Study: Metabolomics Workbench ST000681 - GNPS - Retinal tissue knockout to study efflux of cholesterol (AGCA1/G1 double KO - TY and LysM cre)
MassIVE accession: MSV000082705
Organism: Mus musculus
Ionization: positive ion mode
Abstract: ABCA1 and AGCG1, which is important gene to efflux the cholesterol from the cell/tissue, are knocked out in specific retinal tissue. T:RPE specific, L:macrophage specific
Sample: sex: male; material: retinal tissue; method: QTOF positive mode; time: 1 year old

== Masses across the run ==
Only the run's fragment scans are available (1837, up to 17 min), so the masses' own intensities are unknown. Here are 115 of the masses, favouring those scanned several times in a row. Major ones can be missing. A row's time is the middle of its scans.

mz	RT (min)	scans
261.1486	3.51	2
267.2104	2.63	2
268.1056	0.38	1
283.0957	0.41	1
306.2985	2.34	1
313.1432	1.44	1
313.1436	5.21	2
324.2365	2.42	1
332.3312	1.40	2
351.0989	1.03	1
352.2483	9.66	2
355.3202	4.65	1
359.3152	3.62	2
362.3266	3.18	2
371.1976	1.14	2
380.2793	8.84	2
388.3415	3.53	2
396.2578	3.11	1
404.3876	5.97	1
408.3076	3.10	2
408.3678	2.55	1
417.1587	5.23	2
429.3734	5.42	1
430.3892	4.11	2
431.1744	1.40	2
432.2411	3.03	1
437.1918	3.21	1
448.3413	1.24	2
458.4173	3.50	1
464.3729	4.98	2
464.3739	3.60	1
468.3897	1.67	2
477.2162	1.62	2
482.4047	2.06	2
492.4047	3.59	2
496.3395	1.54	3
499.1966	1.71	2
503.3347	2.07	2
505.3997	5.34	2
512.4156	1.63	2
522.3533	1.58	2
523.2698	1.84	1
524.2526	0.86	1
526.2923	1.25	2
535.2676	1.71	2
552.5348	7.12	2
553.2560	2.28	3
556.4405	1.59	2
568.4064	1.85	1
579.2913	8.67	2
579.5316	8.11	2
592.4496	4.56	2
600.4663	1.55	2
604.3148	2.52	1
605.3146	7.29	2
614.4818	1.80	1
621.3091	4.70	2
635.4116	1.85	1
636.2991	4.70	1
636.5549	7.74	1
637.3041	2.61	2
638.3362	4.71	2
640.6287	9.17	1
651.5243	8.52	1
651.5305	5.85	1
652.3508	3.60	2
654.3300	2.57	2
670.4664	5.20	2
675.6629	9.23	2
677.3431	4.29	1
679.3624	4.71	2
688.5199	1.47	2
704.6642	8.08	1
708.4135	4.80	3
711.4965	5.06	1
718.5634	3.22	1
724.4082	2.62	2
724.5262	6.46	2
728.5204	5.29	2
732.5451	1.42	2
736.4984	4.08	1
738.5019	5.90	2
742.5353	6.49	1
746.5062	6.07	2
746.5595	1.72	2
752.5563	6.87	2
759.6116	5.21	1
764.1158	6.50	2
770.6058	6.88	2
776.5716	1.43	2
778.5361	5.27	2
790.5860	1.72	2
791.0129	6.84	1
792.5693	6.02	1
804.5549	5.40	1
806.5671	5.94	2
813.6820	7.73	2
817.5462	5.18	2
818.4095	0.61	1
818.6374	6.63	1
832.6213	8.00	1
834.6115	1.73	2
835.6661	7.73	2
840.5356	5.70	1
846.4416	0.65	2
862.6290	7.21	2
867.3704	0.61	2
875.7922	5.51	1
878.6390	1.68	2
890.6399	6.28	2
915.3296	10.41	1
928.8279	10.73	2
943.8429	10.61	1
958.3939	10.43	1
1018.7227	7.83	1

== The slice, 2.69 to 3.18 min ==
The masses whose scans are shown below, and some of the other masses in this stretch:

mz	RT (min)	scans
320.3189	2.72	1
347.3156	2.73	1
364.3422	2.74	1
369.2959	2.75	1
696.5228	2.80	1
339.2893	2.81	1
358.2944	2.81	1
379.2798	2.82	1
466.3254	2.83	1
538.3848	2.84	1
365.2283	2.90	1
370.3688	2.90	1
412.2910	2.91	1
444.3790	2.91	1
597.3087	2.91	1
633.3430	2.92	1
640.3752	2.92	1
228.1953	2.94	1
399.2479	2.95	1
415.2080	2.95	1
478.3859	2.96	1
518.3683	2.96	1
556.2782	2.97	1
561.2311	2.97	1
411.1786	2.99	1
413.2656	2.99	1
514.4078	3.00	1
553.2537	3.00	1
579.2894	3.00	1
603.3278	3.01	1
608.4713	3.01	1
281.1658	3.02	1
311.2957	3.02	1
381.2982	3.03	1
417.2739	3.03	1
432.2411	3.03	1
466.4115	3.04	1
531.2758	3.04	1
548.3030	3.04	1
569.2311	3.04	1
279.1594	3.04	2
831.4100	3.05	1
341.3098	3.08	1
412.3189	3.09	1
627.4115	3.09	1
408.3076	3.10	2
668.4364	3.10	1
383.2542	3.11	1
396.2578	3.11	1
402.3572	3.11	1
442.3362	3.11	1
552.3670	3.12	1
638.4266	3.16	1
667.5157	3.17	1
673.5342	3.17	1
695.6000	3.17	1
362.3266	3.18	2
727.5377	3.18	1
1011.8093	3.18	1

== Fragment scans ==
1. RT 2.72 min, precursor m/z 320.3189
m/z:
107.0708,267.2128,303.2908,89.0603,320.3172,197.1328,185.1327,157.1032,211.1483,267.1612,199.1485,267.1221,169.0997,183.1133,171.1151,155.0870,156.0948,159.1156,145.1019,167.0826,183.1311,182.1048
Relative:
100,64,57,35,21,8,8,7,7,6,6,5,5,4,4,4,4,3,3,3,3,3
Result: Fragments with one fitting formula: 107.0708 C4H11O3+, 89.0603 C4H9O2+. Possible markers: 89.0603 (polyethylene glycol unit). No formula scored well. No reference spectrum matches.

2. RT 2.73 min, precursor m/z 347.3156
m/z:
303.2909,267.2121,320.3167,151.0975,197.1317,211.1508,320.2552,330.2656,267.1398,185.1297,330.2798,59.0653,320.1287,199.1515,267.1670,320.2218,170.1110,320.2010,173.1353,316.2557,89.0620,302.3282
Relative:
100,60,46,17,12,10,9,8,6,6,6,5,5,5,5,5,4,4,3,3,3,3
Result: The ion is C20H43O4+. This ion alone may not settle the call.

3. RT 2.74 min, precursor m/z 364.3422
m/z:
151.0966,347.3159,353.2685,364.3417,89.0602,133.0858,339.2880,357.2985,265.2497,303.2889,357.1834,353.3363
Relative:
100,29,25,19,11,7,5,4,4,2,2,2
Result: Tentatively 2-[2-(2-tetradecoxyethoxy)ethoxy]ethanol, CCCCCCCCCCCCCCOCCOCCOCCO or a related isomer (C20H42O4, [M+NH4]+).
Fragment ions:
- 151.0966 C6H15O4+
- 347.3159 C20H43O4+ (NH3 lost)
- 364.3417 C20H46NO4+ (precursor)

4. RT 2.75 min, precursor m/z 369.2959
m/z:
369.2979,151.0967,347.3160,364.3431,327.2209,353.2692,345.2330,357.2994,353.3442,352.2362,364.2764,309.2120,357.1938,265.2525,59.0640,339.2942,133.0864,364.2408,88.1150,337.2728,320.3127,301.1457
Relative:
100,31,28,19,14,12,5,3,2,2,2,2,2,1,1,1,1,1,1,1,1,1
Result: Appears at about the same time as scan 3, and the two masses fit one molecule, C20H42O4, as [M+NH4]+ there and [M+Na]+ here. So this ion is probably C20H42NaO4+.

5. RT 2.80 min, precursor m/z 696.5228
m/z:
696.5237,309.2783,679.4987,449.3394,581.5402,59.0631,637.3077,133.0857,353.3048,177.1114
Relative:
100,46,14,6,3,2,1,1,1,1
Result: Tentatively CCCCCCCCC=CCCCCCCCC(=O)OCCOCCOCCOCCOCCOCCOCCOCCOCCO or a related isomer (C36H70O11, [M+NH4]+).
Fragment ions:
- 309.2783 C20H37O2+
- 679.4987 C36H71O11+ (NH3 lost)
- 696.5237 C36H74NO11+ (precursor)

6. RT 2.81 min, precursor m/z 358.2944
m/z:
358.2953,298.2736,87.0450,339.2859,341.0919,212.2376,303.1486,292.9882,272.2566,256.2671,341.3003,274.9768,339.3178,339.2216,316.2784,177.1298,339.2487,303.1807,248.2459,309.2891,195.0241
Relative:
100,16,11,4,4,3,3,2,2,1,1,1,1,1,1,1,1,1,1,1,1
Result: Tentative composition C20H40NO4+. This scan alone may not settle the call.
Fragment ions:
- 87.0450 C4H7O2+
- 212.2376 C14H30N+ (C6H10O4 lost)
- 298.2736 C18H36NO2+ (C2H4O2 lost)
- 358.2953 C20H40NO4+ (precursor)

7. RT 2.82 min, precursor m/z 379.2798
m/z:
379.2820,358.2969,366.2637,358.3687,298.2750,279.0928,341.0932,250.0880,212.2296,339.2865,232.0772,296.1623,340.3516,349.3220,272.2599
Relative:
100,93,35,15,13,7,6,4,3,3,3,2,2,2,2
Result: Tentative composition C21H40NaO4+. This ion alone may not settle the call. Some main peaks are unassigned, so the spectrum may be mixed.

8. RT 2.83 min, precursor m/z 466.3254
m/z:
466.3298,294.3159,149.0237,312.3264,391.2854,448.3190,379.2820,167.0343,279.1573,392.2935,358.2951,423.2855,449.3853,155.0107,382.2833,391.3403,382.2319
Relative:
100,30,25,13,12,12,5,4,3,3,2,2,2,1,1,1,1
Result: Likely formula C23H48NO6P ([M+H]+, ion C23H49NO6P+).
Fragment ions:
- 149.0237 C8H5O3+
- 155.0107 C3H8O5P+
- 294.3159 C20H40N+ (C3H9O6P lost)
- 312.3264 C20H42NO+ (C3H7O5P lost)
- 392.2935 C20H43NO4P+ (C3H6O2 lost)
- 423.2855 C21H44O6P+ (C2H5N lost)
- 448.3190 C23H47NO5P+ (H2O lost)
- 466.3298 C23H49NO6P+ (precursor)

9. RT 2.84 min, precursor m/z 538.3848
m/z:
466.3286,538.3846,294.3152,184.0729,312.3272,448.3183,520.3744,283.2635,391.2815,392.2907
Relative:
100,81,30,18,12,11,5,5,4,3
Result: Tentatively the lipid LPC 19:0 (C27H56NO7P, [M+H]+).
Fragment ions:
- 184.0729 C5H15NO4P+
- 283.2635 C18H35O2+
- 294.3152 C20H40N+
- 312.3272 C20H42NO+
- 448.3183 C23H47NO5P+ (C4H10O2 lost)
- 466.3286 C23H49NO6P+ (C4H8O lost)
- 520.3744 C27H55NO6P+ (H2O lost)
- 538.3846 C27H57NO7P+ (precursor)

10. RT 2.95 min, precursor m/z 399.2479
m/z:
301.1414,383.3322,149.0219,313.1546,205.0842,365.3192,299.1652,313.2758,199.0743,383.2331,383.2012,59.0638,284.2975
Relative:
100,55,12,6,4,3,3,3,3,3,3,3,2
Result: Tentative composition C18H40O7P+. This spectrum alone may not be enough to confirm it.
Fragment ions:
- 301.1414 C11H26O7P+ (C7H14 lost)
Possible structures for C18H39O7P [M+H]+ (probability):
- Tri(butoxyethyl)phosphate, CCCCOCCOP(=O)(OCCOCCCC)OCCOCCCC: 0.44
- none of these: 0.56

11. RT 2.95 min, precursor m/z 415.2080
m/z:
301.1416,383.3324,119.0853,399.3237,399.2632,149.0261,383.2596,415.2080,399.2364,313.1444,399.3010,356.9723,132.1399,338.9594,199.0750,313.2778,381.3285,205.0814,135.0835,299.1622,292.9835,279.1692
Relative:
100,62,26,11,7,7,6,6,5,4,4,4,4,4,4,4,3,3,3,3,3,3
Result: Tentative composition C22H32NaO6+.
Fragment ions:
- 119.0853 C9H11+
- 301.1416 C16H22NaO4+ (C6H10O2 lost)
- 313.1444 C19H21O4+
- 415.2080 C22H32NaO6+ (precursor)

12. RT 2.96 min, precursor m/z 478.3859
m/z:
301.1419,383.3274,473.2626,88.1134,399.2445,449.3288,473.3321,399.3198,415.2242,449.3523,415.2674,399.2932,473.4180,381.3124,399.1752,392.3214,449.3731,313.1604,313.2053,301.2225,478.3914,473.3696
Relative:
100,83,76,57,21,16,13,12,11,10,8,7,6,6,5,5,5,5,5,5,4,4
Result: Tentative composition C29H52NO4+. This scan alone may not settle the call. Some main peaks are unassigned, so the spectrum may be mixed.

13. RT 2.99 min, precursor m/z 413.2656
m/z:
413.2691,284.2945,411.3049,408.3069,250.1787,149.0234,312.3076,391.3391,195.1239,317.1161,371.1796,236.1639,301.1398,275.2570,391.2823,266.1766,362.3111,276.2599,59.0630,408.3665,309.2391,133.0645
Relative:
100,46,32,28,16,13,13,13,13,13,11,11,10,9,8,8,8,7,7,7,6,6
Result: Tentative composition C24H38NaO4+. Some main peaks are unassigned, so the spectrum may be mixed.

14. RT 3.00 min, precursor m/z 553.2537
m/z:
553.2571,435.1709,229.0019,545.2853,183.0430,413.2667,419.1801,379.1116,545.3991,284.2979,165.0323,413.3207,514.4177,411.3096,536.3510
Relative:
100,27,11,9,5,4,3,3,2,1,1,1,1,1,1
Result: Likely formula C33H38O6 ([M+Na]+, ion C33H38NaO6+). This ion alone may not settle the call.
Fragment ions:
- 165.0323 C10H6NaO+
- 183.0430 C10H8NaO2+
- 553.2571 C33H38NaO6+ (precursor)

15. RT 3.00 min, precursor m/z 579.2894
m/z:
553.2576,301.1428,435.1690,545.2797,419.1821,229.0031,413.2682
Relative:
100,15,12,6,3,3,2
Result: Tentative composition C32H44NaO8+. This scan alone may not settle the call. Some main peaks are unassigned, so the spectrum may be mixed.

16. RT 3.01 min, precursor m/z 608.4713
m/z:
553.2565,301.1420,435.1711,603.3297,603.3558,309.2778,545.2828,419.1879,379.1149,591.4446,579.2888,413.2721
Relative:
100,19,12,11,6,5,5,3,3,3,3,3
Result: The ion is C32H66NO9+. This scan alone may not settle the call. Some main peaks are unassigned, so the spectrum may be mixed.

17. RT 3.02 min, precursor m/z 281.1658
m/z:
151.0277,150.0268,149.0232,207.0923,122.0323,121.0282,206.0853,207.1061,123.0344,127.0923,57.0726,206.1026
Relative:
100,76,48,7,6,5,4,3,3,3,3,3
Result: Tentative composition C16H23O4+. The selected precursor is its M+2 isotope peak.

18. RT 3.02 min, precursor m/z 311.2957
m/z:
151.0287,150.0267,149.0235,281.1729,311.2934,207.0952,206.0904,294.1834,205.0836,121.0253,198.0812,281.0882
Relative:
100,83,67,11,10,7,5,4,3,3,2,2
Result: Tentative composition C20H39O2+. Some main peaks are unassigned, so the spectrum may be mixed.

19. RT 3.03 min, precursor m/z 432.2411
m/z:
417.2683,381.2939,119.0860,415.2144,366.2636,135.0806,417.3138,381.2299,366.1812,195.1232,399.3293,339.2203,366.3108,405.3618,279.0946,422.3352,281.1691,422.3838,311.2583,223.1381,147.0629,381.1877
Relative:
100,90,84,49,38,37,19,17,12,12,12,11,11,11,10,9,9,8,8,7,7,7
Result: Neutral losses: NH3 to 415.2144. Fragments with one fitting formula: 119.0860 C9H11+. No formula scored well. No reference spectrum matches.

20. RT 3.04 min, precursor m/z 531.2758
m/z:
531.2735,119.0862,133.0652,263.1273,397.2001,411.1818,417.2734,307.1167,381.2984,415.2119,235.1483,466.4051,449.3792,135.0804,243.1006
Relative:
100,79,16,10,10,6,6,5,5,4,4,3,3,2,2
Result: Comes out with scan 14, and the two masses fit one molecule, C33H38O6, as [M+Na]+ there and [M+H]+ here. That would make the ion C33H39O6+.
Fragment ions:
- 119.0862 C9H11+
- 133.0652 C9H9O+
- 235.1483 C18H19+
- 263.1273 C15H19O4+
- 307.1167 C16H19O6+
- 397.2001 C24H29O5+ (C9H10O lost)
- 411.1818 C24H27O6+ (C9H12 lost)
- 415.2119 C24H31O6+ (C9H8 lost)
- 531.2735 C33H39O6+ (precursor)

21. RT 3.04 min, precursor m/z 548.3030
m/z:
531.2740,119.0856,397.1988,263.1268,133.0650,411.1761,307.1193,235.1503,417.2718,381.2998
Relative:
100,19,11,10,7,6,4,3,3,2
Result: Likely formula C33H38O6 ([M+NH4]+, ion C33H42NO6+).
Fragment ions:
- 119.0856 C9H11+
- 133.0650 C9H9O+
- 263.1268 C15H19O4+
- 307.1193 C16H19O6+
- 531.2740 C33H39O6+ (NH3 lost)

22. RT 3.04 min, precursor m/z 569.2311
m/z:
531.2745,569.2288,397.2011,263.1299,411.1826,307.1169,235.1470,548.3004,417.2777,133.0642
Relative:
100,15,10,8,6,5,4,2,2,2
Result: Elutes with scan 14, and the two masses fit one molecule, C33H38O6, as [M+Na]+ there and [M+K]+ here. So this ion is probably C33H38KO6+.

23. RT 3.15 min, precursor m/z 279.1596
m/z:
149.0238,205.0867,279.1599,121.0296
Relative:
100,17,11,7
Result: Tentatively Dibutyl phthalate, CCCCOC(=O)c1ccccc1C(=O)OCCCC or a related isomer (C16H22O4, [M+H]+). Class: Benzene and substituted derivatives.
Fragment ions:
- 121.0296 C7H5O2+ (C9H18O2 lost)
- 149.0238 C8H5O3+ (C8H18O lost)
- 205.0867 C12H13O3+ (C4H10O lost)
- 279.1599 C16H23O4+ (precursor)
Possible structures for C16H22O4 [M+H]+ (probability):
- Dibutyl phthalate, CCCCOC(=O)c1ccccc1C(=O)OCCCC: 0.36
- Octyl hydrogen phthalate, CCCCCCCCOC(=O)c1ccccc1C(=O)O: 0.07
- Diisobutyl phthalate, CC(C)COC(=O)c1ccccc1C(=O)OCC(C)C: 0.06
- Butyl isobutyl phthalate, CCCCOC(=O)c1ccccc1C(=O)OCC(C)C: 0.06
- none of these: 0.45

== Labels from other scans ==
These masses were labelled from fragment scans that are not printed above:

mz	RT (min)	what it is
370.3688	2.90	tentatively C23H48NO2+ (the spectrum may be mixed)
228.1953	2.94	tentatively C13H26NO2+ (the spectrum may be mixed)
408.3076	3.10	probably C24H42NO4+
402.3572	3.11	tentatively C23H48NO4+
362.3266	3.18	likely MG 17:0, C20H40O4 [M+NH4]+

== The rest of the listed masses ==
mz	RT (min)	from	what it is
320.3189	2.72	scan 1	not assigned
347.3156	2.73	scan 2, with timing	probably [M+H]+ of the molecule that gives 364.3422 (tentatively 2-[2-(2-tetradecoxyethoxy)ethoxy]ethanol or an isomer), usually a lab contaminant
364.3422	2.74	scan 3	tentatively 2-[2-(2-tetradecoxyethoxy)ethoxy]ethanol or an isomer, C20H42O4 [M+NH4]+, usually a lab contaminant
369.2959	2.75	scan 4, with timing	probably [M+Na]+ of the molecule that gives 364.3422 (tentatively 2-[2-(2-tetradecoxyethoxy)ethoxy]ethanol or an isomer), usually a lab contaminant
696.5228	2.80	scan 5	tentatively CCCCCCCCC=CCCCCCCCC(=O)OCCOCCOCCOCCOCCOCCOCCOCCOCCO or an isomer, C36H70O11 [M+NH4]+, usually a lab contaminant
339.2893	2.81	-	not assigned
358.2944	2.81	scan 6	tentatively C20H40NO4+
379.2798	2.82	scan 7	tentatively C21H40NaO4+ (the spectrum may be mixed)
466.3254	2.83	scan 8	probably C23H48NO6P [M+H]+
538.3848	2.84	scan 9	tentatively LPC 19:0, C27H56NO7P [M+H]+
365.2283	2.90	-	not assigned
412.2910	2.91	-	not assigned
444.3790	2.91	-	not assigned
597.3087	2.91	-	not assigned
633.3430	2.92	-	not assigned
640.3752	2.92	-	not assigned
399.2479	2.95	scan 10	tentatively C18H40O7P+
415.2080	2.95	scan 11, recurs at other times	tentatively C22H32NaO6+ (perhaps background, or a peak's tail)
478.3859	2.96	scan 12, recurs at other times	tentatively C29H52NO4+ (the spectrum may be mixed) (perhaps background, or a peak's tail)
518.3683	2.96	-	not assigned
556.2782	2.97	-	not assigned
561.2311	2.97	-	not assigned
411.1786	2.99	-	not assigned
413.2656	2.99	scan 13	tentatively C24H38NaO4+ (the spectrum may be mixed)
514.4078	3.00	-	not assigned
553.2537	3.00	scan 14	probably C33H38O6 [M+Na]+
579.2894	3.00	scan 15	tentatively C32H44NaO8+ (the spectrum may be mixed)
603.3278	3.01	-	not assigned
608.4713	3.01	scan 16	probably C32H66NO9+ (the spectrum may be mixed)
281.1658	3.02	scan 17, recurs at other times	perhaps an isotope peak of C16H23O4+ (perhaps background, or a peak's tail)
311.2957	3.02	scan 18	tentatively C20H39O2+ (the spectrum may be mixed)
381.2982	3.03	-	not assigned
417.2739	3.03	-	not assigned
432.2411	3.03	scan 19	not assigned
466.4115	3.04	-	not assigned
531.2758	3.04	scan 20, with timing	probably [M+H]+ of the molecule that gives 548.3030 (C33H38O6)
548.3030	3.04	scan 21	probably C33H38O6 [M+NH4]+
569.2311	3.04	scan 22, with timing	probably [M+K]+ of the molecule that gives 548.3030 (C33H38O6)
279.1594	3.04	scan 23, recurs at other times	tentatively Dibutyl phthalate or an isomer, C16H22O4 [M+H]+, usually a lab contaminant (perhaps background, or a peak's tail)
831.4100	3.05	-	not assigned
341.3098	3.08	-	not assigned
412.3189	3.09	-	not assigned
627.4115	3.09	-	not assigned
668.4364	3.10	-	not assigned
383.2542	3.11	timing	probably [M+K]+ of the molecule that gives 362.3266 (likely MG 17:0)
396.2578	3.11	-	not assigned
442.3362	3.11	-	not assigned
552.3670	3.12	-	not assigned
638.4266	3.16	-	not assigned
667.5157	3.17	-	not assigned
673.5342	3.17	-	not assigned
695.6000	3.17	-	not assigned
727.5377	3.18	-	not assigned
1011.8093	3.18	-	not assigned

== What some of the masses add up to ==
- At 2.74 min, 3 masses probably come from one molecule, tentatively 2-[2-(2-tetradecoxyethoxy)ethoxy]ethanol or an isomer (C20H42O4), usually a lab contaminant: 364.3422 [M+NH4]+, 347.3156 [M+H]+ and 369.2959 [M+Na]+.
- At 3.04 min, 3 masses probably come from one molecule, C33H38O6: 548.3030 [M+NH4]+, 531.2758 [M+H]+ and 569.2311 [M+K]+.
- At 3.18 min, 2 masses probably come from one molecule, likely MG 17:0 (C20H40O4): 362.3266 [M+NH4]+ and 383.2542 [M+K]+.